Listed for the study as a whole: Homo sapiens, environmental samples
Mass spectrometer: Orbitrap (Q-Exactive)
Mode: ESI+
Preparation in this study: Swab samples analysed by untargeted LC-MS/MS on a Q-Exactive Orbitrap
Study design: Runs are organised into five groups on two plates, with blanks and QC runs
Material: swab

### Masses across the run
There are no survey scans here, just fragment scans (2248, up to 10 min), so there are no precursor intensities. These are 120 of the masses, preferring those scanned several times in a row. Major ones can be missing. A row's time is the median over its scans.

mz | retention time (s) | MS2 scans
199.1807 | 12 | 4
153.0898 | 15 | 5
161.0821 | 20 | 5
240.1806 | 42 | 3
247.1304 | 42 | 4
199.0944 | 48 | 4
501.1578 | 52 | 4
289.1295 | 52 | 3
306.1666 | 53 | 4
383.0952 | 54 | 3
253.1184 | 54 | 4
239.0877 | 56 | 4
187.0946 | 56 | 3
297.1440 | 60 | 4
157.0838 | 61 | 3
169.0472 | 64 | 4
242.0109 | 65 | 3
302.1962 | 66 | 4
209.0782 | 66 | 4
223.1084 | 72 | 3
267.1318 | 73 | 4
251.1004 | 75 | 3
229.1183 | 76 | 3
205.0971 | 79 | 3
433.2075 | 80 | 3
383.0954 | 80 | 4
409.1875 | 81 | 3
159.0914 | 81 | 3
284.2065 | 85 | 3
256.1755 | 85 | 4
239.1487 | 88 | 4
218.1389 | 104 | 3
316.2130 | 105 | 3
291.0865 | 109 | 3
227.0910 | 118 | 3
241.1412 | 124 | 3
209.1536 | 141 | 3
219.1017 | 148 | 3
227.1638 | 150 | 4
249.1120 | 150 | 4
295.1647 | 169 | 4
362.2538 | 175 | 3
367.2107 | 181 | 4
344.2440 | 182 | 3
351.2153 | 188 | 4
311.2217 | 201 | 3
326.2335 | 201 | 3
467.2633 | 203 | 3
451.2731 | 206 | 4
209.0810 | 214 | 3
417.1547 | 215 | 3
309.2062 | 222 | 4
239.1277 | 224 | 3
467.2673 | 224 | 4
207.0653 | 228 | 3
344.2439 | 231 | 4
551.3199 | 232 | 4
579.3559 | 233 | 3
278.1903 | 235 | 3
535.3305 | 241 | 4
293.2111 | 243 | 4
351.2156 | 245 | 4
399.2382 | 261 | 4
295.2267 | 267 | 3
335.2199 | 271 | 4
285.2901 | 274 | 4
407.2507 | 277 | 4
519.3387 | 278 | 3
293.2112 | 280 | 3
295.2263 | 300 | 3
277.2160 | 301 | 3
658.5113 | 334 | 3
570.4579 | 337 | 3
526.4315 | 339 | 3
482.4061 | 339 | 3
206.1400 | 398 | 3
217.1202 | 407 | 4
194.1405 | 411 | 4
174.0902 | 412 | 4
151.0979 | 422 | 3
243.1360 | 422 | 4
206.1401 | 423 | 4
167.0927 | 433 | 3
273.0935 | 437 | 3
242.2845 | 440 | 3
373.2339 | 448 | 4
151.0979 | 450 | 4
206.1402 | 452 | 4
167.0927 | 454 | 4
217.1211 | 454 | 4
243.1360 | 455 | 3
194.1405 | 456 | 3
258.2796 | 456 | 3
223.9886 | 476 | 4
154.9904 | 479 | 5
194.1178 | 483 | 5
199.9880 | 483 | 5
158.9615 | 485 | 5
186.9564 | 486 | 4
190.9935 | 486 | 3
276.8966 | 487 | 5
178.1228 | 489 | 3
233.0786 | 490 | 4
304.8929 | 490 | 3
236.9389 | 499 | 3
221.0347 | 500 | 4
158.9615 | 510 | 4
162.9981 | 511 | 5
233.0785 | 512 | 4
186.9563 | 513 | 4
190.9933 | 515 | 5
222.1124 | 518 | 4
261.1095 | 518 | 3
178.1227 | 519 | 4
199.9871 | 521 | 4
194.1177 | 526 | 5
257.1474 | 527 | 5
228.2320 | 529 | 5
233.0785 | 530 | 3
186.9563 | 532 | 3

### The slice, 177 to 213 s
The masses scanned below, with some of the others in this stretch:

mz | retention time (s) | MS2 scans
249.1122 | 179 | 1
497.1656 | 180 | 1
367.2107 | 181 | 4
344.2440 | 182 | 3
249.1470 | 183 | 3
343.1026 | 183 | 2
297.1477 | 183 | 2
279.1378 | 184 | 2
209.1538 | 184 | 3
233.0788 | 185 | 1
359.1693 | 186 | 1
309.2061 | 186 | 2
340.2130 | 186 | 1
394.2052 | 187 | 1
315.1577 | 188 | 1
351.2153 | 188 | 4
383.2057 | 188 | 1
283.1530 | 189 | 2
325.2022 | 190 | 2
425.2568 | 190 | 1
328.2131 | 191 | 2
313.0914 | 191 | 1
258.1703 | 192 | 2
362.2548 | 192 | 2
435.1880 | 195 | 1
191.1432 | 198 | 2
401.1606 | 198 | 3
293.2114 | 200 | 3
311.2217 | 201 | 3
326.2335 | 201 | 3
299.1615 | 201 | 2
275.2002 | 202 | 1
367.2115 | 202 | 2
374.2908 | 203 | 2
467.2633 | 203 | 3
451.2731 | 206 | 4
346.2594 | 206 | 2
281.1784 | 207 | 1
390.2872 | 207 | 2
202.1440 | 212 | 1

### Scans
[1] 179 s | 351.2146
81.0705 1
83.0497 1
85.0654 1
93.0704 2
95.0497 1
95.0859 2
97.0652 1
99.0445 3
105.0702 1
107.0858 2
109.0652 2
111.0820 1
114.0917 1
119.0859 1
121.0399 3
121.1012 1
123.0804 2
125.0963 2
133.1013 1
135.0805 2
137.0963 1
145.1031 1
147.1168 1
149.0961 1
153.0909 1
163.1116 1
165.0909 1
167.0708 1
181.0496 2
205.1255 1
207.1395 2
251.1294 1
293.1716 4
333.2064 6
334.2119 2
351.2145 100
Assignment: Ion C18H32NaO5+, likely [M+Na]+ of C18H32O5; structure open. This scan alone may not settle the call. (p = 0.92).
Peaks:
  81.0705 C6H9+
  83.0497 C5H7O+
  85.0654 C5H9O+
  93.0704 C7H9+
  95.0497 C6H7O+
  95.0859 C7H11+
  97.0652 C6H9O+
  99.0445 C5H7O2+
  105.0702 C8H9+
  107.0858 C8H11+
  109.0652 C7H9O+
  119.0859 C9H11+
  121.1012 C9H13+
  123.0804 C8H11O+
  125.0963 C8H13O+
  133.1013 C10H13+
  135.0805 C9H11O+
  137.0963 C9H13O+
  147.1168 C11H15+
  149.0961 C10H13O+
  153.0909 C9H13O2+ (C9H19NaO3 lost)
  163.1116 C11H15O+
  165.0909 C10H13O2+
  167.0708 C9H11O3+
  293.1716 C15H26NaO4+ (C3H6O lost)
  351.2145 C18H32NaO5+ precursor

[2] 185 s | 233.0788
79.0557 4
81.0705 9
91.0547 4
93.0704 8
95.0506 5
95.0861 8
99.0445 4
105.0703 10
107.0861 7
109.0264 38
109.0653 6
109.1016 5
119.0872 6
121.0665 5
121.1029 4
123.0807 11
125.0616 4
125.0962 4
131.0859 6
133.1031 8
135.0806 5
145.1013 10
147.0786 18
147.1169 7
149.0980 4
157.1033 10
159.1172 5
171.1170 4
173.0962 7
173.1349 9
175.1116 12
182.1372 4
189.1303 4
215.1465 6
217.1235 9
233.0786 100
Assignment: Best ion formula, uncertain: C11H14NaO4+. This scan alone may not settle the call. (p = 0.86).
Peaks:
  81.0705 C6H9+ (C5H5NaO4 lost)
  91.0547 C7H7+ (C4H7NaO4 lost)
  93.0704 C7H9+ (C4H5NaO4 lost)
  95.0861 C7H11+ (C4H3NaO4 lost)
  99.0445 C5H7O2+ (C6H7NaO2 lost)
  105.0703 C8H9+ (C3H5NaO4 lost)
  107.0861 C8H11+ (C3H3NaO4 lost)
  109.0264 C4H6NaO2+ (C7H8O2 lost)
  109.0653 C7H9O+ (C4H5NaO3 lost)
  109.1016 C8H13+ (C3HNaO4 lost)
  123.0807 C8H11O+ (C3H3NaO3 lost)
  125.0962 C8H13O+ (C3HNaO3 lost)
  131.0859 C10H11+ (CH3NaO4 lost)
  135.0806 C9H11O+ (C2H3NaO3 lost)
  147.0786 C8H12NaO+ (C3H2O3 lost)
  233.0786 C11H14NaO4+ precursor

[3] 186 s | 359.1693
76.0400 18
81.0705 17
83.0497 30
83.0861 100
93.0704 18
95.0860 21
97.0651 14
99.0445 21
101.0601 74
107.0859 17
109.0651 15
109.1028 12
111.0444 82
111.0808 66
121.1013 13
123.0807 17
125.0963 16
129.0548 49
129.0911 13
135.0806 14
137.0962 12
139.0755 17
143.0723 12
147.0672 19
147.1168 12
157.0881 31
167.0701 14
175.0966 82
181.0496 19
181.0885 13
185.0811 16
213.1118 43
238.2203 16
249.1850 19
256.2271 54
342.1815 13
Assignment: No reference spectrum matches. Formula: undetermined. Neutral losses: C6H10O4 to 213.1118. Small ions: 147.1168 C11H15+, 137.0962 C9H13O+, 135.0806 C9H11O+, 129.0911 C7H13O2+, 129.0548 C6H9O3+, 125.0963 C8H13O+, 123.0807 C8H11O+, 121.1013 C9H13+, 111.0808 C7H11O+, 111.0444 C6H7O2+, 109.0651 C7H9O+, 107.0859 C8H11+, 101.0601 C5H9O2+, 99.0445 C5H7O2+, 97.0651 C6H9O+, 95.0860 C7H11+, 93.0704 C7H9+, 83.0861 C6H11+, 83.0497 C5H7O+, 81.0705 C6H9+, 76.0400 C2H6NO2+.

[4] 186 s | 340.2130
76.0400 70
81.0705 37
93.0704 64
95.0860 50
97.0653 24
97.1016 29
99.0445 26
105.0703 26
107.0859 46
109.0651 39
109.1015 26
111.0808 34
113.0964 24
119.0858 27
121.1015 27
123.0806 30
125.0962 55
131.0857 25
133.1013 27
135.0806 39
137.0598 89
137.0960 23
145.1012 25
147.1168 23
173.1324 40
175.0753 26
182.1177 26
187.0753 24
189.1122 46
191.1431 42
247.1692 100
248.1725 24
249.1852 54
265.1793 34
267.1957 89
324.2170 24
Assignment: Best ion formula, uncertain: C18H30NO5+. (p = 0.77).
Peaks:
  76.0400 C2H6NO2+
  81.0705 C6H9+
  93.0704 C7H9+
  95.0860 C7H11+
  97.0653 C6H9O+
  97.1016 C7H13+
  99.0445 C5H7O2+
  105.0703 C8H9+
  107.0859 C8H11+
  109.0651 C7H9O+
  109.1015 C8H13+
  111.0808 C7H11O+
  113.0964 C7H13O+
  119.0858 C9H11+
  121.1015 C9H13+
  123.0806 C8H11O+
  125.0962 C8H13O+
  131.0857 C10H11+
  133.1013 C10H13+
  135.0806 C9H11O+
  137.0598 C8H9O2+
  137.0960 C9H13O+
  145.1012 C11H13+ (C7H17NO5 lost)
  147.1168 C11H15+ (C7H15NO5 lost)
  173.1324 C13H17+ (C5H13NO5 lost)
  175.0753 C11H11O2+
  182.1177 C10H16NO2+ (C8H14O3 lost)
  187.0753 C12H11O2+
  189.1122 C9H17O4+ (C9H13NO lost)
  191.1431 C13H19O+ (C5H11NO4 lost)
  247.1692 C16H23O2+ (C2H7NO3 lost)
  249.1852 C16H25O2+ (C2H5NO3 lost)
  265.1793 C16H25O3+ (C2H5NO2 lost)
  267.1957 C16H27O3+ (C2H3NO2 lost)

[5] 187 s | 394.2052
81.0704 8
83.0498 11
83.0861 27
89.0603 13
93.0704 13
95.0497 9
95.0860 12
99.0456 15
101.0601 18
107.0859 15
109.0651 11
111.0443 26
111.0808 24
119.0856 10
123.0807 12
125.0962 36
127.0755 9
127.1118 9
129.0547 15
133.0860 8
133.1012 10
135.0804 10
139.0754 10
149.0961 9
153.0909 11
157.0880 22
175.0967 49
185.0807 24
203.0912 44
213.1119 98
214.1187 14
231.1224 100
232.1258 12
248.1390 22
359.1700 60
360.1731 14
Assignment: The ion is C17H32NO9+. (p = 0.98).
Peaks:
  81.0704 C6H9+
  83.0498 C5H7O+
  83.0861 C6H11+
  89.0603 C4H9O2+
  93.0704 C7H9+
  95.0497 C6H7O+
  95.0860 C7H11+
  101.0601 C5H9O2+
  107.0859 C8H11+
  109.0651 C7H9O+
  111.0443 C6H7O2+
  111.0808 C7H11O+
  119.0856 C9H11+
  123.0807 C8H11O+
  125.0962 C8H13O+
  127.0755 C7H11O2+
  127.1118 C8H15O+
  129.0547 C6H9O3+
  133.0860 C6H13O3+
  133.1012 C10H13+
  135.0804 C9H11O+
  139.0754 C8H11O2+
  149.0961 C10H13O+
  153.0909 C9H13O2+
  157.0880 C11H11N+•
  175.0967 C8H15O4+
  185.0807 C9H13O4+
  203.0912 C9H15O5+ (C8H17NO4 lost)
  213.1119 C11H17O4+ (C6H15NO5 lost)
  231.1224 C11H19O5+ (C6H13NO4 lost)
  359.1700 C17H27O8+ (H2O + NH3 lost)

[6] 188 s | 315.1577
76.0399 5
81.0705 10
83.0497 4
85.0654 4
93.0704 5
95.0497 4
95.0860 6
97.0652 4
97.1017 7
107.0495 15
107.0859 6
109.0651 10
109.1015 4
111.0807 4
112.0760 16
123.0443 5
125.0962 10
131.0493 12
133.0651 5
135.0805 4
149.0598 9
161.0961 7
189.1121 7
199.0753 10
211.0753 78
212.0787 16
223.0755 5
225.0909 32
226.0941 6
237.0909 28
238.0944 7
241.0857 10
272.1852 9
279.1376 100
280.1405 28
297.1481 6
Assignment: [M+H]+ of C19H22O4; a weak lead is Oc1ccc2cc1Oc1ccc(cc1)CCC(O)CC(O)CC2 or something close to it. (p = 0.50).
Peaks:
  81.0705 C6H9+
  83.0497 C5H7O+
  93.0704 C7H9+
  95.0497 C6H7O+
  95.0860 C7H11+
  97.0652 C6H9O+
  97.1017 C7H13+
  107.0495 C7H7O+
  107.0859 C8H11+
  109.0651 C7H9O+
  109.1015 C8H13+
  111.0807 C7H11O+
  123.0443 C7H7O2+ (C12H16O2 lost)
  125.0962 C8H13O+ (C11H10O3 lost)
  131.0493 C9H7O+ (C10H16O3 lost)
  133.0651 C9H9O+ (C10H14O3 lost)
  135.0805 C9H11O+ (C10H12O3 lost)
  149.0598 C9H9O2+ (C10H14O2 lost)
  161.0961 C11H13O+ (C8H10O3 lost)
  189.1121 C9H17O4+ (C10H6 lost)
  199.0753 C13H11O2+ (C6H12O2 lost)
  211.0753 C14H11O2+ (C5H12O2 lost)
  225.0909 C15H13O2+ (C4H10O2 lost)
  237.0909 C16H13O2+
  241.0857 C15H13O3+ (C4H10O lost)
  279.1376 C19H19O2+ (2 H2O lost)
  297.1481 C19H21O3+ (H2O lost)
Chance of each structure for C19H22O4 [M+H]+:
  Oc1ccc2cc1Oc1ccc(cc1)CCC(O)CC(O)CC2 (0.16)
  Oc1ccc2cc1Oc1ccc(cc1)CCCCC(O)C(O)C2 (in silico) (0.04)
  Oc1ccc2cc1Oc1ccc(cc1)C(O)CCCC(O)CC2 (0.04)
  Oc1ccc2cc1Oc1ccc(cc1)C(O)CC(O)CCCC2 (0.03)
  something else (0.73)

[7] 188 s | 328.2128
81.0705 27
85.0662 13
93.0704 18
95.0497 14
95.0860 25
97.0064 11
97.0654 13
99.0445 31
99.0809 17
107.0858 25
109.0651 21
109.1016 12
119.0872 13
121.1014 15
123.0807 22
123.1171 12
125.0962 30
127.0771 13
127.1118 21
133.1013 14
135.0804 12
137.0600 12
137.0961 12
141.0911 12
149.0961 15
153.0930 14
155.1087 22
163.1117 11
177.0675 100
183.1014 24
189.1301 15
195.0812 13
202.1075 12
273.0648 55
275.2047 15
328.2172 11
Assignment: Best ion formula, uncertain: C17H30NO5+. Another ion of the same compound would help confirm this. (p = 0.62).
Peaks:
  81.0705 C6H9+
  93.0704 C7H9+
  95.0497 C6H7O+
  95.0860 C7H11+
  97.0654 C6H9O+
  99.0445 C5H7O2+
  99.0809 C6H11O+
  107.0858 C8H11+
  109.0651 C7H9O+
  109.1016 C8H13+
  121.1014 C9H13+
  123.0807 C8H11O+
  123.1171 C9H15+
  125.0962 C8H13O+
  127.1118 C8H15O+
  133.1013 C10H13+ (C7H17NO5 lost)
  135.0804 C9H11O+ (C8H19NO4 lost)
  137.0600 C8H9O2+ (C9H21NO3 lost)
  137.0961 C9H13O+ (C8H17NO4 lost)
  141.0911 C8H13O2+ (C9H17NO3 lost)
  149.0961 C10H13O+ (C7H17NO4 lost)
  163.1117 C11H15O+ (C6H15NO4 lost)
  183.1014 C10H15O3+ (C7H15NO2 lost)
  202.1075 C9H16NO4+ (C8H14O lost)

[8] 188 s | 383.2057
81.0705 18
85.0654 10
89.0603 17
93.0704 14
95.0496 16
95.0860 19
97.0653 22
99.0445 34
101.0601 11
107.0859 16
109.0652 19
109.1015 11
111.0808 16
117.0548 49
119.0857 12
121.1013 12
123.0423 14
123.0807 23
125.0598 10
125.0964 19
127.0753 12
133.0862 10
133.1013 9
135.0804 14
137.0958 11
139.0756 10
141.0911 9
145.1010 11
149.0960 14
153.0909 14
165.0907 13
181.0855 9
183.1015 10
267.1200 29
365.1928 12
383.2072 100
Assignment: Best ion formula, uncertain: C20H31O7+. Another ion of the same compound would help confirm this. (p = 0.74).
Peaks:
  81.0705 C6H9+
  85.0654 C5H9O+
  89.0603 C4H9O2+
  93.0704 C7H9+
  95.0496 C6H7O+
  95.0860 C7H11+
  97.0653 C6H9O+
  99.0445 C5H7O2+
  101.0601 C5H9O2+
  107.0859 C8H11+
  109.0652 C7H9O+
  109.1015 C8H13+
  111.0808 C7H11O+
  117.0548 C5H9O3+
  119.0857 C9H11+
  121.1013 C9H13+
  123.0807 C8H11O+
  125.0598 C7H9O2+
  125.0964 C8H13O+
  127.0753 C7H11O2+
  133.0862 C6H13O3+
  133.1013 C10H13+
  135.0804 C9H11O+
  137.0958 C9H13O+
  139.0756 C8H11O2+
  141.0911 C8H13O2+
  145.1010 C11H13+
  149.0960 C10H13O+
  153.0909 C9H13O2+
  165.0907 C10H13O2+
  181.0855 C10H13O3+
  183.1015 C10H15O3+
  383.2072 C20H31O7+ precursor

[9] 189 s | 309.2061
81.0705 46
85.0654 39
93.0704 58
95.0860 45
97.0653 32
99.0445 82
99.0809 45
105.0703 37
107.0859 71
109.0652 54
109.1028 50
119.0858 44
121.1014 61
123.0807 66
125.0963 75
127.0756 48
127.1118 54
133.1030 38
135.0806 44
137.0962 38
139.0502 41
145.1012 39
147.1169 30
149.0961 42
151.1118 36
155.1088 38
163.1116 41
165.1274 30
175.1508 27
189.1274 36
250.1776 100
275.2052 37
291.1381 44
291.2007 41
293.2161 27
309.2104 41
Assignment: The ion is C18H29O4+. (p = 1.00).
Peaks:
  81.0705 C6H9+
  85.0654 C5H9O+
  93.0704 C7H9+
  95.0860 C7H11+
  97.0653 C6H9O+
  99.0445 C5H7O2+
  99.0809 C6H11O+
  105.0703 C8H9+
  107.0859 C8H11+
  109.0652 C7H9O+
  119.0858 C9H11+ (C9H18O4 lost)
  121.1014 C9H13+ (C9H16O4 lost)
  123.0807 C8H11O+ (C10H18O3 lost)
  125.0963 C8H13O+ (C10H16O3 lost)
  127.0756 C7H11O2+ (C11H18O2 lost)
  127.1118 C8H15O+ (C10H14O3 lost)
  135.0806 C9H11O+ (C9H18O3 lost)
  137.0962 C9H13O+ (C9H16O3 lost)
  145.1012 C11H13+ (C7H16O4 lost)
  147.1169 C11H15+ (C7H14O4 lost)
  149.0961 C10H13O+ (C8H16O3 lost)
  151.1118 C10H15O+ (C8H14O3 lost)
  163.1116 C11H15O+ (C7H14O3 lost)
  165.1274 C11H17O+ (C7H12O3 lost)
  189.1274 C13H17O+ (C5H12O3 lost)

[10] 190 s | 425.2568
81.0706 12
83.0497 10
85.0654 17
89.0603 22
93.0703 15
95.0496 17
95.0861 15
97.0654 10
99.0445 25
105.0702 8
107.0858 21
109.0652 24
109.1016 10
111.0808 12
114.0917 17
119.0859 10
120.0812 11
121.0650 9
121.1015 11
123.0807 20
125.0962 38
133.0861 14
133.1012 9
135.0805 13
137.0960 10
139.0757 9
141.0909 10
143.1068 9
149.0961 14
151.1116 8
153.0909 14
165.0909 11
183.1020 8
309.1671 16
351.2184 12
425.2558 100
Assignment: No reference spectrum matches. Formula: undetermined. Small ions: 149.0961 C10H13O+, 143.1068 C8H15O2+, 141.0909 C8H13O2+, 137.0960 C9H13O+, 135.0805 C9H11O+, 133.1012 C10H13+, 133.0861 C6H13O3+, 125.0962 C8H13O+, 123.0807 C8H11O+, 121.1015 C9H13+, 121.0650 C8H9O+, 120.0812 C8H10N+, 119.0859 C9H11+, 114.0917 C6H12NO+, 111.0808 C7H11O+, 109.1016 C8H13+, 109.0652 C7H9O+, 107.0858 C8H11+, 105.0702 C8H9+, 99.0445 C5H7O2+, 97.0654 C6H9O+, 95.0861 C7H11+, 95.0496 C6H7O+, 93.0703 C7H9+, 89.0603 C4H9O2+, 85.0654 C5H9O+, 83.0497 C5H7O+, 81.0706 C6H9+. Often a marker: 133.0861 (polyethylene glycol unit), 120.0812 (phenylalanine immonium), 89.0603 (polyethylene glycol unit); isomers are possible.

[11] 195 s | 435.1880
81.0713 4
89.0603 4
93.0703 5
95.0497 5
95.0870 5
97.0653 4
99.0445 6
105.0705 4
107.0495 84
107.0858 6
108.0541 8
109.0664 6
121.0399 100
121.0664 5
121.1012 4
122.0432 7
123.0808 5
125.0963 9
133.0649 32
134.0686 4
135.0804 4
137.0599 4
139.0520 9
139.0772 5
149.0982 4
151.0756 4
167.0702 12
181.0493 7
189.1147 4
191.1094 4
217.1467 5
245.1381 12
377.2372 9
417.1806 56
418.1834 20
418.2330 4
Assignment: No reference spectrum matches. Formula: undetermined. Small ions: 125.0963 C8H13O+, 107.0858 C8H11+, 107.0495 C7H7O+, 99.0445 C5H7O2+, 95.0497 C6H7O+, 93.0703 C7H9+.

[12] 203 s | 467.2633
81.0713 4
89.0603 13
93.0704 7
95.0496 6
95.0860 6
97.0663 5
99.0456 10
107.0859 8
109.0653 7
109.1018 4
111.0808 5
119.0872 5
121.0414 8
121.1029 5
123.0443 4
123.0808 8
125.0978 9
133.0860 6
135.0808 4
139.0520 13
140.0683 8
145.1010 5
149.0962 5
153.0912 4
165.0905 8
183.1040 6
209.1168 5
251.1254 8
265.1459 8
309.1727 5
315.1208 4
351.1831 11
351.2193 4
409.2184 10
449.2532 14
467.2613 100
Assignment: Ion C23H40NaO8+, likely [M+Na]+ of C23H40O8; structure open. This scan alone may not settle the call. (p = 0.72).
Peaks:
  89.0603 C4H9O2+
  93.0704 C7H9+
  95.0496 C6H7O+
  95.0860 C7H11+
  107.0859 C8H11+
  109.0653 C7H9O+
  109.1018 C8H13+
  111.0808 C7H11O+
  123.0443 C7H7O2+
  123.0808 C8H11O+
  133.0860 C6H13O3+
  135.0808 C9H11O+
  145.1010 C11H13+
  149.0962 C10H13O+
  153.0912 C9H13O2+
  165.0905 C10H13O2+
  209.1168 C12H17O3+
  251.1254 C12H20NaO4+
  409.2184 C20H34NaO7+ (C3H6O lost)
  449.2532 C23H38NaO7+ (H2O lost)
  467.2613 C23H40NaO8+ precursor

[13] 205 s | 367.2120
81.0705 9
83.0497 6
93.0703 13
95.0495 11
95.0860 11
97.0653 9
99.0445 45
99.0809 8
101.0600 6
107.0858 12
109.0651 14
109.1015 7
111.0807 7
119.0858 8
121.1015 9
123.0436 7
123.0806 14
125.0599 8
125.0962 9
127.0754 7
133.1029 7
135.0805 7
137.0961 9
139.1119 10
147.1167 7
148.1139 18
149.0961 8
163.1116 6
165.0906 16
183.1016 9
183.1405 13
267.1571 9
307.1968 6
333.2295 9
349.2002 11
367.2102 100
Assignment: Best ion formula, uncertain: C20H31O6+. (p = 0.67).
Peaks:
  81.0705 C6H9+
  83.0497 C5H7O+
  93.0703 C7H9+
  95.0495 C6H7O+
  95.0860 C7H11+
  97.0653 C6H9O+
  99.0445 C5H7O2+
  99.0809 C6H11O+
  101.0600 C5H9O2+
  107.0858 C8H11+
  109.0651 C7H9O+
  109.1015 C8H13+
  111.0807 C7H11O+
  119.0858 C9H11+
  121.1015 C9H13+
  123.0436 C7H7O2+
  123.0806 C8H11O+
  125.0599 C7H9O2+
  125.0962 C8H13O+
  127.0754 C7H11O2+
  135.0805 C9H11O+
  137.0961 C9H13O+
  139.1119 C9H15O+
  147.1167 C11H15+
  149.0961 C10H13O+
  163.1116 C11H15O+
  165.0906 C10H13O2+
  183.1016 C10H15O3+ (C10H16O3 lost)
  349.2002 C20H29O5+ (H2O lost)
  367.2102 C20H31O6+ precursor

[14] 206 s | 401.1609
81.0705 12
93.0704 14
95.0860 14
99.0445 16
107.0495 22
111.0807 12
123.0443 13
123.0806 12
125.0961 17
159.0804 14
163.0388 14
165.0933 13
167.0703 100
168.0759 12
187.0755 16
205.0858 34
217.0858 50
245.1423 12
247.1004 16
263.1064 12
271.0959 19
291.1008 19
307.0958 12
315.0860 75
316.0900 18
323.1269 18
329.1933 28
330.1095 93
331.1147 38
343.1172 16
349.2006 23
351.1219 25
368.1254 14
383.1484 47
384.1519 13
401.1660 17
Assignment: The ion is C22H25O7+. This scan alone may not settle the call. (p = 0.98).
Peaks:
  81.0705 C6H9+
  93.0704 C7H9+
  95.0860 C7H11+
  99.0445 C5H7O2+
  107.0495 C7H7O+
  111.0807 C7H11O+
  123.0443 C7H7O2+
  123.0806 C8H11O+
  125.0961 C8H13O+
  159.0804 C11H11O+
  163.0388 C9H7O3+
  167.0703 C9H11O3+
  187.0755 C12H11O2+
  205.0858 C12H13O3+ (C10H12O4 lost)
  217.0858 C13H13O3+ (C9H12O4 lost)
  263.1064 C18H15O2+ (C4H10O5 lost)
  271.0959 C16H15O4+ (C6H10O3 lost)
  291.1008 C19H15O3+
  307.0958 C19H15O4+
  315.0860 C17H15O6+ (C5H10O lost)
  323.1269 C20H19O4+ (C2H6O3 lost)
  330.1095 C18H18O6+•
  343.1172 C19H19O6+ (C3H6O lost)
  351.1219 C21H19O5+
  368.1254 C21H20O6+•
  383.1484 C22H23O6+ (H2O lost)

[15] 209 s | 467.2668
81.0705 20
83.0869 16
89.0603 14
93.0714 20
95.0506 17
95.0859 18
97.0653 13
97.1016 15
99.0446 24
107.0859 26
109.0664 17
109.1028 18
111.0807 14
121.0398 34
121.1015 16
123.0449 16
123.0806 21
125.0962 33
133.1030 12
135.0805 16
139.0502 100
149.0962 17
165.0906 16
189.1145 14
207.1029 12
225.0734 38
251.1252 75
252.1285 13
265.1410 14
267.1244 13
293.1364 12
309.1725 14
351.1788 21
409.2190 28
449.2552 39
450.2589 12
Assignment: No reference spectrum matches. Formula: undetermined. Small ions: 149.0962 C10H13O+, 139.0502 C6H7N2O2+, 135.0805 C9H11O+, 125.0962 C8H13O+, 123.0806 C8H11O+, 123.0449 C7H7O2+, 121.1015 C9H13+, 111.0807 C7H11O+, 107.0859 C8H11+, 99.0446 C5H7O2+, 97.1016 C7H13+, 97.0653 C6H9O+, 95.0859 C7H11+, 89.0603 C4H9O2+, 81.0705 C6H9+.

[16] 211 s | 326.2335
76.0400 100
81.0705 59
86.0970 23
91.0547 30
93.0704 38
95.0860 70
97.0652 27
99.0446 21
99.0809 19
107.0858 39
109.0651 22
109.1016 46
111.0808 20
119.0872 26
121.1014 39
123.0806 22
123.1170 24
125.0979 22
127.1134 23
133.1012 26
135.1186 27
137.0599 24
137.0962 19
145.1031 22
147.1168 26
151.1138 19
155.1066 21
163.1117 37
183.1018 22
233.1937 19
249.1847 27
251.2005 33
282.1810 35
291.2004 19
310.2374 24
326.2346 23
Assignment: Tentatively the lipid FA 16:2;O amide of glycine (C18H31NO4, [M+H]+). (p = 0.68).
Peaks:
  76.0400 C2H6NO2+
  81.0705 C6H9+
  86.0970 C5H12N+
  91.0547 C7H7+
  93.0704 C7H9+
  95.0860 C7H11+
  97.0652 C6H9O+
  99.0446 C5H7O2+
  99.0809 C6H11O+
  107.0858 C8H11+
  109.0651 C7H9O+
  109.1016 C8H13+
  111.0808 C7H11O+
  121.1014 C9H13+
  123.0806 C8H11O+
  123.1170 C9H15+
  133.1012 C10H13+ (C8H19NO4 lost)
  137.0599 C8H9O2+ (C10H23NO2 lost)
  137.0962 C9H13O+ (C9H19NO3 lost)
  147.1168 C11H15+ (C7H17NO4 lost)
  155.1066 C9H15O2+ (C9H17NO2 lost)
  163.1117 C11H15O+ (C7H17NO3 lost)
  183.1018 C10H15O3+ (C8H17NO lost)
  249.1847 C16H25O2+ (C2H7NO2 lost)
  251.2005 C16H27O2+ (C2H5NO2 lost)
  326.2346 C18H32NO4+ precursor

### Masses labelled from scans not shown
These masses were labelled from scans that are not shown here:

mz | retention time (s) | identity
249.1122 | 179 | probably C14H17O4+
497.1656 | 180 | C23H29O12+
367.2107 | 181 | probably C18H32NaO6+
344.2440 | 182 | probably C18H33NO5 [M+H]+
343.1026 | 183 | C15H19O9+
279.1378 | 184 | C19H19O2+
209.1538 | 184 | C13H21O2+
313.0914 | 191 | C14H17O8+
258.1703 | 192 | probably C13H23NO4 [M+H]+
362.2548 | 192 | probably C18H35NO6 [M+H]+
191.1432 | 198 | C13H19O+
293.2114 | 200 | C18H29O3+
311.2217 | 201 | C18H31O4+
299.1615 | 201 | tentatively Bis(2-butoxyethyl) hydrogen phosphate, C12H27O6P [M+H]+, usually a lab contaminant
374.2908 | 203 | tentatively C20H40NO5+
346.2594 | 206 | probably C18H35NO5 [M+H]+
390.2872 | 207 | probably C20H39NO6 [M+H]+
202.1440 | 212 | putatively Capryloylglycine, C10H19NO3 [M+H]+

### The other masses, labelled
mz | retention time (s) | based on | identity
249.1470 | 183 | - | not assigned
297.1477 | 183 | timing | probably [M+H-H2O]+ of the molecule that gives 315.1577 (tentatively Oc1ccc2cc1Oc1ccc(cc1)CCC(O)CC(O)CC2 or an isomer)
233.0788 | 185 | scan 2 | tentatively C11H14NaO4+
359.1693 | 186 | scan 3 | not assigned
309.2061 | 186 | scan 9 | C18H29O4+
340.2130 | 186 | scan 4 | tentatively C18H30NO5+
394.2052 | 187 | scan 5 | C17H32NO9+
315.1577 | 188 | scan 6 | tentatively Oc1ccc2cc1Oc1ccc(cc1)CCC(O)CC(O)CC2 or an isomer, C19H22O4 [M+H]+
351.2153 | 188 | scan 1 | probably C18H32O5 [M+Na]+
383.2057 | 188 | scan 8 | tentatively C20H31O7+
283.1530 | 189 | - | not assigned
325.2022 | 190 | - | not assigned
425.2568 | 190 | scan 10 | not assigned
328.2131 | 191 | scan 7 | tentatively C17H30NO5+
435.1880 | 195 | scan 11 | not assigned
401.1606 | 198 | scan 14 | probably C22H25O7+
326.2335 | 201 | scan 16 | tentatively FA 16:2;O amide of glycine, C18H31NO4 [M+H]+
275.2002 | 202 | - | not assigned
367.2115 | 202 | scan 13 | tentatively C20H31O6+
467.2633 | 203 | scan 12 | probably C23H40O8 [M+Na]+
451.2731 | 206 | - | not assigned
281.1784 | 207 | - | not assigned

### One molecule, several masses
- At 188 s, 2 masses probably come from one molecule, tentatively Oc1ccc2cc1Oc1ccc(cc1)CCC(O)CC(O)CC2 or an isomer (C19H22O4): 315.1577 [M+H]+ and 297.1477 [M+H-H2O]+.